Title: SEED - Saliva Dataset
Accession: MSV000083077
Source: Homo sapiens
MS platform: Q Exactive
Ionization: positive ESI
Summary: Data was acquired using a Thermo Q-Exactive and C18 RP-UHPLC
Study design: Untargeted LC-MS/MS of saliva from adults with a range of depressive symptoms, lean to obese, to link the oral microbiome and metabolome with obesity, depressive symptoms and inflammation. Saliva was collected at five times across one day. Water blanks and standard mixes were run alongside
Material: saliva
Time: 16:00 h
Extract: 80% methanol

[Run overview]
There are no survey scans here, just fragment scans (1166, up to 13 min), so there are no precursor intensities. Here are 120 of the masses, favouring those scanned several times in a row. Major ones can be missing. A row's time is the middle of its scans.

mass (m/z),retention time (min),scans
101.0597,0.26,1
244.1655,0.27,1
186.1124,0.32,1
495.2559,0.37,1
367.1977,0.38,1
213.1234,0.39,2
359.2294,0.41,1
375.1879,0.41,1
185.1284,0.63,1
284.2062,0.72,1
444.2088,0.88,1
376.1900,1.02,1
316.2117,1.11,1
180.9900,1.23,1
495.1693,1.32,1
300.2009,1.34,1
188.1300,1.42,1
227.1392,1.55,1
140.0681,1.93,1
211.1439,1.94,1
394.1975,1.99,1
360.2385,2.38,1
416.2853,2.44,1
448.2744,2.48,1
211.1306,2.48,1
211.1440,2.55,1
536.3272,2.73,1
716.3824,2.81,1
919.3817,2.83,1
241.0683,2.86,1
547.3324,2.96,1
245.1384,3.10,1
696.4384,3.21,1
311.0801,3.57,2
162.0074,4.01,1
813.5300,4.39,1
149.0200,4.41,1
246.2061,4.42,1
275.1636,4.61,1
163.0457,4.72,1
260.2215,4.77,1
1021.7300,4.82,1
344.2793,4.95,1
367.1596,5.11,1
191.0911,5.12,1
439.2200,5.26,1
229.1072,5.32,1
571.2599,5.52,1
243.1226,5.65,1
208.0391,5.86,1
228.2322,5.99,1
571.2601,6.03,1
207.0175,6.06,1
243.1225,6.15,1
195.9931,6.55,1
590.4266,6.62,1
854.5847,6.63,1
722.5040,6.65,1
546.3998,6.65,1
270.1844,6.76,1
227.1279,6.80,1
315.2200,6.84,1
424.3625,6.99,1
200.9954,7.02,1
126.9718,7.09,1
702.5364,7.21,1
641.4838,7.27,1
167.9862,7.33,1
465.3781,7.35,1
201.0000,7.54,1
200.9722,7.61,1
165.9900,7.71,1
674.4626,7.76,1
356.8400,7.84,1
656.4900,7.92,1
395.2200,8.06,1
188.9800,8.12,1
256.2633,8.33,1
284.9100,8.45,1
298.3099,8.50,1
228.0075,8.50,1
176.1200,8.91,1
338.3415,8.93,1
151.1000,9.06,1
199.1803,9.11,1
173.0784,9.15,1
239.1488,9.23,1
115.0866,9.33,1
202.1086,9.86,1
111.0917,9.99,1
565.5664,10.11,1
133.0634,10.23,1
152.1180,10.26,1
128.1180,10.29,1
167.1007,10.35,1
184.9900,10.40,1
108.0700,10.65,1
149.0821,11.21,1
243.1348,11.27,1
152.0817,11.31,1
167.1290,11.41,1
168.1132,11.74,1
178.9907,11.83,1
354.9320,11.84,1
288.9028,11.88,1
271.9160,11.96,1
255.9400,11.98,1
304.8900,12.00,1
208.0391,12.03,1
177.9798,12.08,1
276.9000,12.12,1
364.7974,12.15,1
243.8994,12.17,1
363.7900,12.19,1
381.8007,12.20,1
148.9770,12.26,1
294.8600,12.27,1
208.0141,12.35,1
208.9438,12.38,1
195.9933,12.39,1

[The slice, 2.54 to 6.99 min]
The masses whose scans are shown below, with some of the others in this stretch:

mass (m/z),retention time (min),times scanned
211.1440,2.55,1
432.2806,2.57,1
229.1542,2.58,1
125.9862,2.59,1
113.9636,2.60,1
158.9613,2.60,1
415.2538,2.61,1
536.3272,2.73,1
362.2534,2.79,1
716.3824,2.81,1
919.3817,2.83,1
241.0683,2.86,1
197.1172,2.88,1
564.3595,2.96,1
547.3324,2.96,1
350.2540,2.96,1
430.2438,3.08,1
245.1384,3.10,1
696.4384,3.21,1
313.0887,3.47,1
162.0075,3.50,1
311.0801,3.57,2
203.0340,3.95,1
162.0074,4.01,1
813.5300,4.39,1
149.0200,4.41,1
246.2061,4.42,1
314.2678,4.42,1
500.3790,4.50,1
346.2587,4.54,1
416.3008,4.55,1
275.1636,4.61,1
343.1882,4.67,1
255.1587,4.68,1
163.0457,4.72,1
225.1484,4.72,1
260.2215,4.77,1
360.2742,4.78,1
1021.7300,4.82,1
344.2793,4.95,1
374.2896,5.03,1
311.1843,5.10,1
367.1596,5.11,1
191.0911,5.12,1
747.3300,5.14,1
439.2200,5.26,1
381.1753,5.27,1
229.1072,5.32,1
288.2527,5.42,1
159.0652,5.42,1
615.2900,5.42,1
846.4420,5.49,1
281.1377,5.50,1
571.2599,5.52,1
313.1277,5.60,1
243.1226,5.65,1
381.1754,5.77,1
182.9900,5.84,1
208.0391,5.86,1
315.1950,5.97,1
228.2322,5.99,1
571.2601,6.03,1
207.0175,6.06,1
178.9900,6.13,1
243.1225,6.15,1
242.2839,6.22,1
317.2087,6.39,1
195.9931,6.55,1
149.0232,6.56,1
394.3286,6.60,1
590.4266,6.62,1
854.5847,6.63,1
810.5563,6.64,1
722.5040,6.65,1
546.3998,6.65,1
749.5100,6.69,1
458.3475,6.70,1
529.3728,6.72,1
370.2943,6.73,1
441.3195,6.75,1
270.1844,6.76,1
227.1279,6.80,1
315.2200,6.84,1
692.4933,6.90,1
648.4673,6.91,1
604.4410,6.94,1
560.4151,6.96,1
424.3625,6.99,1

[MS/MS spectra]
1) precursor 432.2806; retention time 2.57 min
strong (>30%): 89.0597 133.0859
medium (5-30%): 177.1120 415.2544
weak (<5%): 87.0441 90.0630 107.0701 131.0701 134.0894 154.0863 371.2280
[M+NH4]+ of C18H38O10, probably Nonaethylene glycol, OCCOCCOCCOCCOCCOCCOCCOCCOCCO. Estimated probability 0.88.
Chance of each structure for C18H38O10 [M+NH4]+: Nonaethylene glycol, OCCOCCOCCOCCOCCOCCOCCOCCOCCO (88%) | not listed (12%)
Annotated peaks: 87.0441: C4H7O2+ | 89.0597: C4H9O2+ | 133.0859: C6H13O3+ | 177.1120: C8H17O4+ | 415.2544: C18H39O10+ (loss of NH3)

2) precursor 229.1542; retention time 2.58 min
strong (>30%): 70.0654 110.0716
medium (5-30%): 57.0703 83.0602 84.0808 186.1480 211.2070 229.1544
Likely formula C11H20N2O3 ([M+H]+, ion C11H21N2O3+). Estimated probability 0.97.
Annotated peaks: 57.0703: C4H9+ | 70.0654: C4H8N+ | 83.0602: C4H7N2+ | 84.0808: C5H10N+ | 186.1480: C10H20NO2+ (loss of HNCO) | 229.1544: C11H21N2O3+ precursor

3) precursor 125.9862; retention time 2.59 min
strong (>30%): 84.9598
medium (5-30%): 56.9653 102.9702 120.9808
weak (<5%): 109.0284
Reads as calcium adduct ion (CaC3H4NO2+). Estimated probability 0.65.

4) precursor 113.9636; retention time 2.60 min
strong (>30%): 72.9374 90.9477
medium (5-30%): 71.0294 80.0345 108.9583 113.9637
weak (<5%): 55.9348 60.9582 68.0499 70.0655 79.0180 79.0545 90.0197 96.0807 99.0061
Reads as iron adduct ion (FeC2H4NO+). Estimated probability 0.97.

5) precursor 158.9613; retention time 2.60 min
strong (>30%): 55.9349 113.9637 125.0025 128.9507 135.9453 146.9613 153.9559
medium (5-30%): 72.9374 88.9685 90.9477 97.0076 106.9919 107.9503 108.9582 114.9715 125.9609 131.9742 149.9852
Likely salt cluster ion. Estimated probability 0.80.

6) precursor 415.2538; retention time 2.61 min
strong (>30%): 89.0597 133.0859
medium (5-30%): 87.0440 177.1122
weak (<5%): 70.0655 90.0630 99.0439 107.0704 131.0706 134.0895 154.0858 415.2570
Comes out with scan 1, and together they fit one molecule, C18H38O10, as [M+NH4]+ there and [M+H]+ here. C18H38O10, [M+H]+: Nonaethylene glycol or an isomer (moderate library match). OCCOCCOCCOCCOCCOCCOCCOCCOCCO.
Annotated peaks: 87.0440: C4H7O2+ | 89.0597: C4H9O2+ | 107.0704: C4H11O3+ | 131.0706: C6H11O3+ | 133.0859: C6H13O3+ | 177.1122: C8H17O4+ | 415.2570: C18H39O10+ precursor

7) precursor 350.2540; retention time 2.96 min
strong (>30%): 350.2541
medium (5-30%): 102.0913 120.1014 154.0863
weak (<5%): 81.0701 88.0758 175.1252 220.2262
Candidate ion formulas, none certain: C17H36NO6+, score 0.77. Under C17H36NO6+: fragment formulas: 154.0863 C8H12NO2+, 81.0701 C6H9+. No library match.

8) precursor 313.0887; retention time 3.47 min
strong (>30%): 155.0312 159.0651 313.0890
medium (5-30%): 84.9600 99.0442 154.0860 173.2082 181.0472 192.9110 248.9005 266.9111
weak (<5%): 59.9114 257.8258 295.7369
Likely formula C12H18O8 ([M+Na]+, ion C12H18NaO8+). A better scan would help confirm this. Estimated probability 0.92.
Chance of each structure for C12H18O8 [M+Na]+: COC(=O)CCC(=O)OCCOC(=O)CCC(=O)OC (15%) | 2,3-diacetyloxypropyl 2-acetyloxypropanoate, CC(=O)OCC(COC(=O)C(C)OC(C)=O)OC(C)=O (6%) | 2-(2-acetyloxypropanoyloxy)ethyl 2-acetyloxypropanoate, CC(=O)OC(C)C(=O)OCCOC(=O)C(C)OC(C)=O (5%) | not listed (74%)
Annotated peaks: 99.0442: C5H7O2+ | 155.0312: C5H8NaO4+ | 159.0651: C7H11O4+ | 181.0472: C7H10NaO4+ | 313.0890: C12H18NaO8+ precursor

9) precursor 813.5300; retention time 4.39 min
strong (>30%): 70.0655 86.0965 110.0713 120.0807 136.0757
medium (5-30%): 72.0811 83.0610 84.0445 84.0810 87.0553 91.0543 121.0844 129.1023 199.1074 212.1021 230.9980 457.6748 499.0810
Fragments with one fitting formula: 136.0757 C8H10NO+, 129.1023 C6H13N2O+, 120.0807 C8H10N+, 110.0713 C5H8N3+, 91.0543 C7H7+, 87.0553 C3H7N2O+, 86.0965 C5H12N+, 84.0810 C5H10N+, 84.0445 C4H6NO+, 83.0610 C4H7N2+, 72.0811 C4H10N+, 70.0655 C4H8N+. No formula scored well. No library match.

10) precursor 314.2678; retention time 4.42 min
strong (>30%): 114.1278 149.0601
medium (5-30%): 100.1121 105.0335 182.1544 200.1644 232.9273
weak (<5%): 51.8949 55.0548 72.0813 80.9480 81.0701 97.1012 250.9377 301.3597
Composition C18H36NO3+; not identified further. A better scan would help confirm this. Estimated probability 0.92.
Annotated peaks: 55.0548: C4H7+ | 81.0701: C6H9+ | 97.1012: C7H13+ | 100.1121: C6H14N+ | 105.0335: C7H5O+ | 114.1278: C7H16N+ | 182.1544: C11H20NO+ | 200.1644: C11H22NO2+

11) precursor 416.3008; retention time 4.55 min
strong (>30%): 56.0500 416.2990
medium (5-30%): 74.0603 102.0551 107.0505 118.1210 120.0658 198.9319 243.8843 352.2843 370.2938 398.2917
Likely formula C22H41NO6 ([M+H]+, ion C22H42NO6+). Estimated probability 0.83.
Chance of each structure for C22H41NO6 [M+H]+: CC(O)C(NC(=O)CCCCCCCCCCCCCCCCC(=O)O)C(=O)O (in silico) (19%) | not listed (81%)
Annotated peaks: 56.0500: C3H6N+ | 74.0603: C3H8NO+ | 102.0551: C4H8NO2+ | 120.0658: C4H10NO3+ | 352.2843: C21H38NO3+ (loss of CH2O2 + H2O) | 370.2938: C21H40NO4+ (loss of CH2O2) | 398.2917: C22H40NO5+ (loss of H2O) | 416.2990: C22H42NO6+ precursor

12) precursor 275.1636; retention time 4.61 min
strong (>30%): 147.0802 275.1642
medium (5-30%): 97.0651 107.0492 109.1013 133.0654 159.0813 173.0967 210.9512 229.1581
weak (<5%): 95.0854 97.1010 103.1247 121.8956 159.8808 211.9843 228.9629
Composition C17H23O3+; not identified further. Estimated probability 1.00.
Annotated peaks: 95.0854: C7H11+ | 97.0651: C6H9O+ | 97.1010: C7H13+ | 107.0492: C7H7O+ | 109.1013: C8H13+ | 133.0654: C9H9O+ | 147.0802: C10H11O+ | 159.0813: C11H11O+ | 173.0967: C12H13O+ | 229.1581: C16H21O+ (loss of CH2O2) | 275.1642: C17H23O3+ precursor

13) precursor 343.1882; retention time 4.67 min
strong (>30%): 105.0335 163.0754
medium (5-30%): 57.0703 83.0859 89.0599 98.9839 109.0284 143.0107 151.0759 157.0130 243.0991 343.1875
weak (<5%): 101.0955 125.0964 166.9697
Likely formula C14H31O7P ([M+H]+, ion C14H32O7P+). A better scan would help confirm this. Estimated probability 0.88.
Annotated peaks: 57.0703: C4H9+ | 83.0859: C6H11+ | 89.0599: C4H9O2+ | 98.9839: H4O4P+ | 101.0955: C6H13O+ | 105.0335: C7H5O+ | 109.0284: C6H5O2+ | 125.0964: C8H13O+ | 143.0107: C2H8O5P+ | 151.0759: C9H11O2+ | 163.0754: C10H11O2+ | 243.0991: C8H20O6P+ | 343.1875: C14H32O7P+ precursor

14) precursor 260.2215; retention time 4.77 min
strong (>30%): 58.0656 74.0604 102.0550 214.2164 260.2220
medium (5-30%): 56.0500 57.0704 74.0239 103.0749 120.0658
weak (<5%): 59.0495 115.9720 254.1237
Likely formula C14H29NO3 ([M+H]+, ion C14H30NO3+). Estimated probability 1.00.
Annotated peaks: 56.0500: C3H6N+ | 57.0704: C4H9+ | 58.0656: C3H8N+ | 59.0495: C3H7O+ | 74.0239: C2H4NO2+ | 74.0604: C3H8NO+ | 102.0550: C4H8NO2+ | 103.0749: C5H11O2+ | 120.0658: C4H10NO3+ | 214.2164: C13H28NO+ (loss of CH2O2) | 260.2220: C14H30NO3+ precursor

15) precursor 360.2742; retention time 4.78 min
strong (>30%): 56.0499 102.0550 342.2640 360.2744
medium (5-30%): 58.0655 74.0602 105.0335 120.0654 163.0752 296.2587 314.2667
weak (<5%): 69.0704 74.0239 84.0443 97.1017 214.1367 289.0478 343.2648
Likely formula C19H37NO5 ([M+H]+, ion C19H38NO5+). Estimated probability 0.92.
Annotated peaks: 56.0499: C3H6N+ | 58.0655: C3H8N+ | 74.0239: C2H4NO2+ | 74.0602: C3H8NO+ | 102.0550: C4H8NO2+ | 105.0335: C7H5O+ | 120.0654: C4H10NO3+ | 163.0752: C10H11O2+ | 296.2587: C18H34NO2+ (loss of CH2O2 + H2O) | 342.2640: C19H36NO4+ (loss of H2O) | 360.2744: C19H38NO5+ precursor

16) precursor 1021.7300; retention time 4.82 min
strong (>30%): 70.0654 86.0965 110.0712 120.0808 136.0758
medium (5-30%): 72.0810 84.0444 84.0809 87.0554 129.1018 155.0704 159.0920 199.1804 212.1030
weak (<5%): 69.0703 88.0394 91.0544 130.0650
Fragments with one fitting formula: 159.0920 C10H11N2+, 155.0704 C8H11O3+, 136.0758 C8H10NO+, 120.0808 C8H10N+, 110.0712 C5H8N3+, 87.0554 C3H7N2O+, 86.0965 C5H12N+, 84.0809 C5H10N+, 84.0444 C4H6NO+, 72.0810 C4H10N+, 70.0654 C4H8N+. No formula scored well. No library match.

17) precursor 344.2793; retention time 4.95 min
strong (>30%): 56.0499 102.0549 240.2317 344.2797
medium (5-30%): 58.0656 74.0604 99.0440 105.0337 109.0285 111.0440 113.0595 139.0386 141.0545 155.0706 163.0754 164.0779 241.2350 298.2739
Composition C19H38NO4+; not identified further. Estimated probability 0.96.
Annotated peaks: 56.0499: C3H6N+ | 58.0656: C3H8N+ | 74.0604: C3H8NO+ | 99.0440: C5H7O2+ | 102.0549: C4H8NO2+ | 105.0337: C7H5O+ | 109.0285: C6H5O2+ | 111.0440: C6H7O2+ | 113.0595: C6H9O2+ | 139.0386: C7H7O3+ | 141.0545: C7H9O3+ | 155.0706: C8H11O3+ | 163.0754: C10H11O2+ | 240.2317: C15H30NO+ | 298.2739: C18H36NO2+ (loss of CH2O2) | 344.2797: C19H38NO4+ precursor

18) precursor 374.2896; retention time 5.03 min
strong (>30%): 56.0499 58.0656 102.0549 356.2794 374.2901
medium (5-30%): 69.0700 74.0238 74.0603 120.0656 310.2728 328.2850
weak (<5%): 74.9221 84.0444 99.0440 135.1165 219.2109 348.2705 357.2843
Likely formula C20H39NO5 ([M+H]+, ion C20H40NO5+). Estimated probability 0.98.
Annotated peaks: 56.0499: C3H6N+ | 58.0656: C3H8N+ | 69.0700: C5H9+ | 74.0238: C2H4NO2+ | 74.0603: C3H8NO+ | 102.0549: C4H8NO2+ | 120.0656: C4H10NO3+ | 310.2728: C19H36NO2+ (loss of CH2O2 + H2O) | 328.2850: C19H38NO3+ (loss of CH2O2) | 356.2794: C20H38NO4+ (loss of H2O) | 374.2901: C20H40NO5+ precursor

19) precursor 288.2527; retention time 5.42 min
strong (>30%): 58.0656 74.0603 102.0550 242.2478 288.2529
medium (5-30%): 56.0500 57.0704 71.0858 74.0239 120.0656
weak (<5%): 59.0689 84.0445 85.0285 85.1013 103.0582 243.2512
Likely formula C16H33NO3 ([M+H]+, ion C16H34NO3+). Estimated probability 0.95. Likely class: Carboxylic acids and derivatives.
Annotated peaks: 56.0500: C3H6N+ | 57.0704: C4H9+ | 58.0656: C3H8N+ | 71.0858: C5H11+ | 74.0239: C2H4NO2+ | 74.0603: C3H8NO+ | 84.0445: C4H6NO+ | 102.0550: C4H8NO2+ | 120.0656: C4H10NO3+ | 242.2478: C15H32NO+ (loss of CH2O2) | 288.2529: C16H34NO3+ precursor

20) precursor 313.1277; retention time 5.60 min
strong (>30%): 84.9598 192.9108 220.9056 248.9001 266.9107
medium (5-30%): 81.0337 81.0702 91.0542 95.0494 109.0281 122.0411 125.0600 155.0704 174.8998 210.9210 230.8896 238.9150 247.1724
Best ion formula, uncertain: C15H21O7+. This ion alone may not settle the call. Some main peaks are unassigned, so the spectrum may be mixed.

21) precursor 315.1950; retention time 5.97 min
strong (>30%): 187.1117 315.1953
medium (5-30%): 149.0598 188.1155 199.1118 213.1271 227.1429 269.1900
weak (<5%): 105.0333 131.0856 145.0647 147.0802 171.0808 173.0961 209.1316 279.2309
C20H26O3, seen as [M+H]+. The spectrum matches 1,4a-dimethyl-9-oxo-7-propan-2-yl-3,4,10,10a-tetrahydro-2H-phenanthrene-1-carboxylic acid, c12cc(C(C)C)ccc1C1(C)CCCC(C)(C(=O)O)C1CC2=O (MSI level 2).
Annotated peaks: 131.0856: C10H11+ | 145.0647: C10H9O+ | 147.0802: C10H11O+ | 171.0808: C12H11O+ | 173.0961: C12H13O+ | 187.1117: C13H15O+ | 199.1118: C14H15O+ | 209.1316: C16H17+ | 213.1271: C15H17O+ | 227.1429: C16H19O+ (loss of C4H8O2) | 269.1900: C19H25O+ (loss of CH2O2) | 315.1953: C20H27O3+ precursor

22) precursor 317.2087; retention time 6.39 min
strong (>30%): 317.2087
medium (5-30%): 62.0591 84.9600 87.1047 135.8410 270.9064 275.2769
Composition C18H30NaO3+; not identified further. This ion alone may not settle the call.

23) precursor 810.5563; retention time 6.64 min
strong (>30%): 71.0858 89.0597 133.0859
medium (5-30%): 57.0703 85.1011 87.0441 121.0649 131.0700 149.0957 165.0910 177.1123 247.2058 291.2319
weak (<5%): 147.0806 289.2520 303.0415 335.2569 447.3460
Likely formula C41H76O14 ([M+NH4]+, ion C41H80NO14+). Estimated probability 0.93.
Chance of each structure for C41H76O14 [M+NH4]+: CCCCCCCCCc1ccc(OCCOCCOCCOCCOCCOCCOCCOCCOCCOCCOCCOCCOCCO)cc1 (46%) | CCCCCCC(C)(C)c1ccc(OCCOCCOCCOCCOCCOCCOCCOCCOCCOCCOCCOCCOCCO)cc1 (7%) | CCC(C)CCC(CC)c1ccc(OCCOCCOCCOCCOCCOCCOCCOCCOCCOCCOCCOCCOCCO)cc1 (5%) | CCCCCC(C)(CC)c1ccc(OCCOCCOCCOCCOCCOCCOCCOCCOCCOCCOCCOCCOCCO)cc1 (4%) | not listed (38%)
Annotated peaks: 57.0703: C4H9+ | 71.0858: C5H11+ | 85.1011: C6H13+ | 87.0441: C4H7O2+ | 89.0597: C4H9O2+ | 121.0649: C8H9O+ | 131.0700: C6H11O3+ | 133.0859: C6H13O3+ | 149.0957: C10H13O+ | 165.0910: C10H13O2+ | 177.1123: C8H17O4+ | 247.2058: C17H27O+ | 291.2319: C19H31O2+

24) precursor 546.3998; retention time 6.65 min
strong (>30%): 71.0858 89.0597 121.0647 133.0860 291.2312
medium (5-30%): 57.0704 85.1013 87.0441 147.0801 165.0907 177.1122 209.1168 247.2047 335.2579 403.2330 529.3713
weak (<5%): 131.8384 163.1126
[M+NH4]+ of C29H52O8; best candidate, uncertain: CCCCCCCCCc1ccc(OCCOCCOCCOCCOCCOCCOCCO)cc1. Estimated probability 0.56. Likely class: Phenol ethers.
Chance of each structure for C29H52O8 [M+NH4]+: CCCCCCCCCc1ccc(OCCOCCOCCOCCOCCOCCOCCO)cc1 (56%) | CCCCCCC(C)(C)c1ccc(OCCOCCOCCOCCOCCOCCOCCO)cc1 (9%) | CCC(C)CCC(CC)c1ccc(OCCOCCOCCOCCOCCOCCOCCO)cc1 (4%) | not listed (31%)
Annotated peaks: 57.0704: C4H9+ | 71.0858: C5H11+ | 85.1013: C6H13+ | 87.0441: C4H7O2+ | 121.0647: C8H9O+ | 147.0801: C10H11O+ | 163.1126: C11H15O+ | 165.0907: C10H13O2+ | 209.1168: C12H17O3+ | 247.2047: C17H27O+ | 291.2312: C19H31O2+ | 403.2330: C20H35O8+ | 529.3713: C29H53O8+ (loss of NH3)

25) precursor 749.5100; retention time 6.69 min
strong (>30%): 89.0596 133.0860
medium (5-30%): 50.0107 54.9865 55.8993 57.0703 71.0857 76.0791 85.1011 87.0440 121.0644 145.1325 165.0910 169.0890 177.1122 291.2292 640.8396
Fragments with one fitting formula: 133.0860 C6H13O3+, 89.0596 C4H9O2+, 87.0440 C4H7O2+, 85.1011 C6H13+, 71.0857 C5H11+, 57.0703 C4H9+. No formula scored well. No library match.

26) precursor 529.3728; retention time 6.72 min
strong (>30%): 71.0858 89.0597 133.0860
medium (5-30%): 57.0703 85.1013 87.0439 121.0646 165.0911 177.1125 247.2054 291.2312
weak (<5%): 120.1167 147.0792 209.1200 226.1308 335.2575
Appears at about the same time as scan 24, and together they fit one molecule, C29H52O8, as [M+NH4]+ there and [M+H]+ here. So this ion is probably C29H53O8+.
Chance of each structure for C29H52O8 [M+H]+: CCCCCCCCCc1ccc(OCCOCCOCCOCCOCCOCCOCCO)cc1 (43%) | CCCCCCC(C)(C)c1ccc(OCCOCCOCCOCCOCCOCCOCCO)cc1 (5%) | CCCCCCCCCc1ccccc1OCCOCCOCCOCCOCCOCCOCCO (3%) | not listed (49%)
Annotated peaks: 57.0703: C4H9+ | 71.0858: C5H11+ | 85.1013: C6H13+ | 87.0439: C4H7O2+ | 121.0646: C8H9O+ | 165.0911: C10H13O2+ | 247.2054: C17H27O+ | 291.2312: C19H31O2+ | 335.2575: C21H35O3+

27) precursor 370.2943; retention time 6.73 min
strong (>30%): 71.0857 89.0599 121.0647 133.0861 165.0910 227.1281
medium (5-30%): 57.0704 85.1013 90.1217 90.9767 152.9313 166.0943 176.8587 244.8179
Likely formula C21H36O4 ([M+NH4]+, ion C21H40NO4+). Estimated probability 0.98. Likely class: Phenol ethers.
Annotated peaks: 57.0704: C4H9+ | 71.0857: C5H11+ | 85.1013: C6H13+ | 121.0647: C8H9O+ | 165.0910: C10H13O2+ | 227.1281: C12H19O4+

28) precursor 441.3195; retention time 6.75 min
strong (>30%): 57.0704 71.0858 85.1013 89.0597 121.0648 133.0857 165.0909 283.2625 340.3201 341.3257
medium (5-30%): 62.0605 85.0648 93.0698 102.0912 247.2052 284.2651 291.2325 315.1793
[M+H]+ of C25H44O6; a weak lead is CCCCCCCCCc1ccc(OCCOCCOCCOCCOCCO)cc1 or something close to it. Estimated probability 0.52.
Chance of each structure for C25H44O6 [M+H]+: CCCCCCCCCc1ccc(OCCOCCOCCOCCOCCO)cc1 (27%) | CCCCCCC(C)(C)c1ccc(OCCOCCOCCOCCOCCO)cc1 (14%) | not listed (59%)
Annotated peaks: 57.0704: C4H9+ | 71.0858: C5H11+ | 85.0648: C5H9O+ | 85.1013: C6H13+ | 93.0698: C7H9+ | 121.0648: C8H9O+ | 165.0909: C10H13O2+ | 247.2052: C17H27O+ | 283.2625: C18H35O2+ | 291.2325: C19H31O2+ | 315.1793: C16H27O6+

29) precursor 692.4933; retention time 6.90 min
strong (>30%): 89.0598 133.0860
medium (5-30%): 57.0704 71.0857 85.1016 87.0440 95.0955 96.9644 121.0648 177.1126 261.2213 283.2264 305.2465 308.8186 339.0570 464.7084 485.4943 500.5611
Likely formula C36H66O11 ([M+NH4]+, ion C36H70NO11+). Estimated probability 0.92. Likely class: Phenol ethers.
Chance of each structure for C36H66O11 [M+NH4]+: CCCCCCCCCCc1ccc(OCCOCCOCCOCCOCCOCCOCCOCCOCCOCCO)cc1 (in silico) (11%) | CCCCCCCCCCc1ccccc1OCCOCCOCCOCCOCCOCCOCCOCCOCCOCCO (7%) | not listed (82%)
Annotated peaks: 57.0704: C4H9+ | 71.0857: C5H11+ | 85.1016: C6H13+ | 87.0440: C4H7O2+ | 89.0598: C4H9O2+ | 121.0648: C8H9O+ | 133.0860: C6H13O3+ | 177.1126: C8H17O4+ | 261.2213: C18H29O+ | 283.2264: C17H31O3+ | 305.2465: C20H33O2+ | 485.4943: C31H65O3+

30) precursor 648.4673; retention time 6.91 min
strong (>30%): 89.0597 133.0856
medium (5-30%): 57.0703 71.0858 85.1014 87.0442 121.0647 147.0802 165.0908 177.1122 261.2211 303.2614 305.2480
Level 3: related to the [M+NH4]+ ion of Nonoxynol-9, CCCCCCCCCc1ccc(OCCOCCOCCOCCOCCOCCOCCOCCOCCO)cc1, with +CH2 (+14.0157 Da). Ion C34H66NO10+, neutral C34H62O10. Suggests one more CH2 (methylated form or homolog). The formula is firmer than the structure.
Annotated peaks: 57.0703: C4H9+ | 71.0858: C5H11+ | 85.1014: C6H13+ | 87.0442: C4H7O2+ | 121.0647: C8H9O+ | 147.0802: C10H11O+ | 165.0908: C10H13O2+ | 261.2211: C18H29O+ | 305.2480: C20H33O2+

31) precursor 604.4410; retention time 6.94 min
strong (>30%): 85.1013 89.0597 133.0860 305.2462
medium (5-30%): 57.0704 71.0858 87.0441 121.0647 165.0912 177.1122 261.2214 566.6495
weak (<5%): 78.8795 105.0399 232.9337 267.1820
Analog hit: Nonoxynol-9 | CCCCCCCCCc1ccc(OCCOCCOCCOCCOCCOCCOCCOCCOCCO)cc1 | [M+NH4]+ | delta -30.0106 | -CH2O. Likely C32H58O9, observed as [M+NH4]+. The formula is firmer than the structure.
Annotated peaks: 57.0704: C4H9+ | 71.0858: C5H11+ | 85.1013: C6H13+ | 87.0441: C4H7O2+ | 121.0647: C8H9O+ | 165.0912: C10H13O2+ | 261.2214: C18H29O+ | 305.2462: C20H33O2+

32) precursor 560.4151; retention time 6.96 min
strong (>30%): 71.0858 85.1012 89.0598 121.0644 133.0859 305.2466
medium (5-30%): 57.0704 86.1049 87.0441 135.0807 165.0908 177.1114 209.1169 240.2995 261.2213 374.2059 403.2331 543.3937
Likely formula C30H54O8 ([M+NH4]+, ion C30H58NO8+). Estimated probability 0.97.
Annotated peaks: 57.0704: C4H9+ | 71.0858: C5H11+ | 85.1012: C6H13+ | 87.0441: C4H7O2+ | 121.0644: C8H9O+ | 135.0807: C9H11O+ | 165.0908: C10H13O2+ | 209.1169: C12H17O3+ | 261.2213: C18H29O+ | 305.2466: C20H33O2+ | 403.2331: C20H35O8+

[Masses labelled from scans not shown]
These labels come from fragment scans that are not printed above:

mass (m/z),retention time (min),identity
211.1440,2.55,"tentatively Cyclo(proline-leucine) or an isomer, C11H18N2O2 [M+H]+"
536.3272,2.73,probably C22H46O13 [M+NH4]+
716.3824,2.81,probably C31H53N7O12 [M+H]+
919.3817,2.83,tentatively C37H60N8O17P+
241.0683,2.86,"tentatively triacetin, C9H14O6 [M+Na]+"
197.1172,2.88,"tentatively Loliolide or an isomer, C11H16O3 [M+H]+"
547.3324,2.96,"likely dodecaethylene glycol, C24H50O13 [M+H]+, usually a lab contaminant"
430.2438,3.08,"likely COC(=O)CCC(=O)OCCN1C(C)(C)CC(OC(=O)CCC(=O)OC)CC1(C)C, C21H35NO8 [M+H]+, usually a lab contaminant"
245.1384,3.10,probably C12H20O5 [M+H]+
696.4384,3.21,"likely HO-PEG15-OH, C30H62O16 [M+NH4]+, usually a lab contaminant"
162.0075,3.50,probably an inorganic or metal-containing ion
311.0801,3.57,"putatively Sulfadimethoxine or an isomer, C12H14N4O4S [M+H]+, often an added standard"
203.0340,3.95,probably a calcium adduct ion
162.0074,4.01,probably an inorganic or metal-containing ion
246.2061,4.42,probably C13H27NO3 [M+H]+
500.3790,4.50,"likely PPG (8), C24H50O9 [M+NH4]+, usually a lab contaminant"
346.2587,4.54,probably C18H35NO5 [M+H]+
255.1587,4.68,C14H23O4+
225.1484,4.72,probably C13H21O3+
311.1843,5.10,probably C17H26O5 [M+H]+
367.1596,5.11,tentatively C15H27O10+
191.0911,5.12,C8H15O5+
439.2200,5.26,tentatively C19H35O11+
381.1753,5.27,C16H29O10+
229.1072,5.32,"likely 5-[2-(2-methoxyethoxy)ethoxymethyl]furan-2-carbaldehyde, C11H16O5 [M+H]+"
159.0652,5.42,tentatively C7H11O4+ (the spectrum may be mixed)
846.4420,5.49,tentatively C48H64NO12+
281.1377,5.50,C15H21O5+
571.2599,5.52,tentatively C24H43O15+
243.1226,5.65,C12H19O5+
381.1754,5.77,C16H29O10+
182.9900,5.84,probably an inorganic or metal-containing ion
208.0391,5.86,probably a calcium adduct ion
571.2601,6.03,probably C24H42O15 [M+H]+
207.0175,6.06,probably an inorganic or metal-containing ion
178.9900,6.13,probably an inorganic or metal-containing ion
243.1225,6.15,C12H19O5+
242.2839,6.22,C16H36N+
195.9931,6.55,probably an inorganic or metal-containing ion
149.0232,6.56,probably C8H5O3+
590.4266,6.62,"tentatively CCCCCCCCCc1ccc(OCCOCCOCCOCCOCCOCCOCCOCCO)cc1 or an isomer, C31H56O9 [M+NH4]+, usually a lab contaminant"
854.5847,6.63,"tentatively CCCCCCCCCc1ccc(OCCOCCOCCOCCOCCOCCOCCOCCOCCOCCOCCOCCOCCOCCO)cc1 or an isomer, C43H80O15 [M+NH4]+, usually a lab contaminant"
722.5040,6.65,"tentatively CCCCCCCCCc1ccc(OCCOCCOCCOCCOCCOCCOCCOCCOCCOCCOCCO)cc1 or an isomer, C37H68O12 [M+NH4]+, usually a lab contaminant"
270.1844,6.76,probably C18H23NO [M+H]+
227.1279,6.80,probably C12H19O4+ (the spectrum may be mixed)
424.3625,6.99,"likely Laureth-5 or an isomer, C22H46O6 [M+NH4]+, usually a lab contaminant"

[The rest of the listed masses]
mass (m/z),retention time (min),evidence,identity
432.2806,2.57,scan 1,"likely Nonaethylene glycol, C18H38O10 [M+NH4]+, usually a lab contaminant"
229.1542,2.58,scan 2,probably C11H20N2O3 [M+H]+
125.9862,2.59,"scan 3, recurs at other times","probably a calcium adduct ion (perhaps background, or a peak's tail)"
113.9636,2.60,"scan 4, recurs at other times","probably an iron adduct ion (perhaps background, or a peak's tail)"
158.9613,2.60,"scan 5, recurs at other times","probably a salt cluster ion (perhaps background, or a peak's tail)"
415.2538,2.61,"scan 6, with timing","probably [M+H]+ of the molecule that gives 432.2806 (likely Nonaethylene glycol), usually a lab contaminant"
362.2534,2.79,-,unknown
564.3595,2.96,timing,"probably [M+NH4]+ of the molecule that gives 547.3324 (likely dodecaethylene glycol), usually a lab contaminant"
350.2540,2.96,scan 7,unknown
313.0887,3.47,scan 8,probably C12H18O8 [M+Na]+
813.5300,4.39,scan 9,unknown
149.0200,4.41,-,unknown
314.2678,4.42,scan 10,probably C18H36NO3+
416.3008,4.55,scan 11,probably C22H41NO6 [M+H]+
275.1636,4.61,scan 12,C17H23O3+
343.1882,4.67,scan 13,probably C14H31O7P [M+H]+
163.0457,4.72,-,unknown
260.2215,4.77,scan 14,probably C14H29NO3 [M+H]+
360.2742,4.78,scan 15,probably C19H37NO5 [M+H]+
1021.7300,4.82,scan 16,unknown
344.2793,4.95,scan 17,C19H38NO4+
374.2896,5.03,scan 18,probably C20H39NO5 [M+H]+
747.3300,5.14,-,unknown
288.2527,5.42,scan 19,probably C16H33NO3 [M+H]+
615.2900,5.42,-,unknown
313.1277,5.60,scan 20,tentatively C15H21O7+ (the spectrum may be mixed)
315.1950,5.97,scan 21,"putatively 1,4a-dimethyl-9-oxo-7-propan-2-yl-3,4,10,10a-tetrahydro-2H-phenanthrene-1-carboxylic acid, C20H26O3 [M+H]+"
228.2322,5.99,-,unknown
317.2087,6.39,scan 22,probably C18H30NaO3+
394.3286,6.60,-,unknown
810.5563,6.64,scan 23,probably C41H76O14 [M+NH4]+
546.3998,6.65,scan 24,"tentatively CCCCCCCCCc1ccc(OCCOCCOCCOCCOCCOCCOCCO)cc1, C29H52O8 [M+NH4]+, usually a lab contaminant"
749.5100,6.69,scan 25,unknown
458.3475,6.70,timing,"probably [M+NH4]+ of the molecule that gives 441.3195 (tentatively CCCCCCCCCc1ccc(OCCOCCOCCOCCOCCO)cc1 or an isomer), usually a lab contaminant"
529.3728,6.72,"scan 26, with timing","probably [M+H]+ of the molecule that gives 546.3998 (tentatively CCCCCCCCCc1ccc(OCCOCCOCCOCCOCCOCCOCCO)cc1), usually a lab contaminant"
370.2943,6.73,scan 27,probably C21H36O4 [M+NH4]+
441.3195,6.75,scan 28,"tentatively CCCCCCCCCc1ccc(OCCOCCOCCOCCOCCO)cc1 or an isomer, C25H44O6 [M+H]+, usually a lab contaminant"
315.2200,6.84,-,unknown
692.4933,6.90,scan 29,probably C36H66O11 [M+NH4]+
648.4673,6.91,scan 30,probably C34H62O10 [M+NH4]+
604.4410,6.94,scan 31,probably C32H58O9 [M+NH4]+
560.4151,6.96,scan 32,probably C30H54O8 [M+NH4]+

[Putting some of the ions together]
- At 2.57 min, 2 masses probably come from one molecule, likely Nonaethylene glycol (C18H38O10), usually a lab contaminant: 432.2806 [M+NH4]+ and 415.2538 [M+H]+.
- At 2.96 min, 2 masses probably come from one molecule, likely dodecaethylene glycol (C24H50O13), usually a lab contaminant: 547.3324 [M+H]+ and 564.3595 [M+NH4]+.
- At 6.65 min, 2 masses probably come from one molecule, tentatively CCCCCCCCCc1ccc(OCCOCCOCCOCCOCCOCCOCCO)cc1 (C29H52O8), usually a lab contaminant: 546.3998 [M+NH4]+ and 529.3728 [M+H]+.
- At 6.75 min, 2 masses probably come from one molecule, tentatively CCCCCCCCCc1ccc(OCCOCCOCCOCCOCCO)cc1 or an isomer (C25H44O6), usually a lab contaminant: 441.3195 [M+H]+ and 458.3475 [M+NH4]+.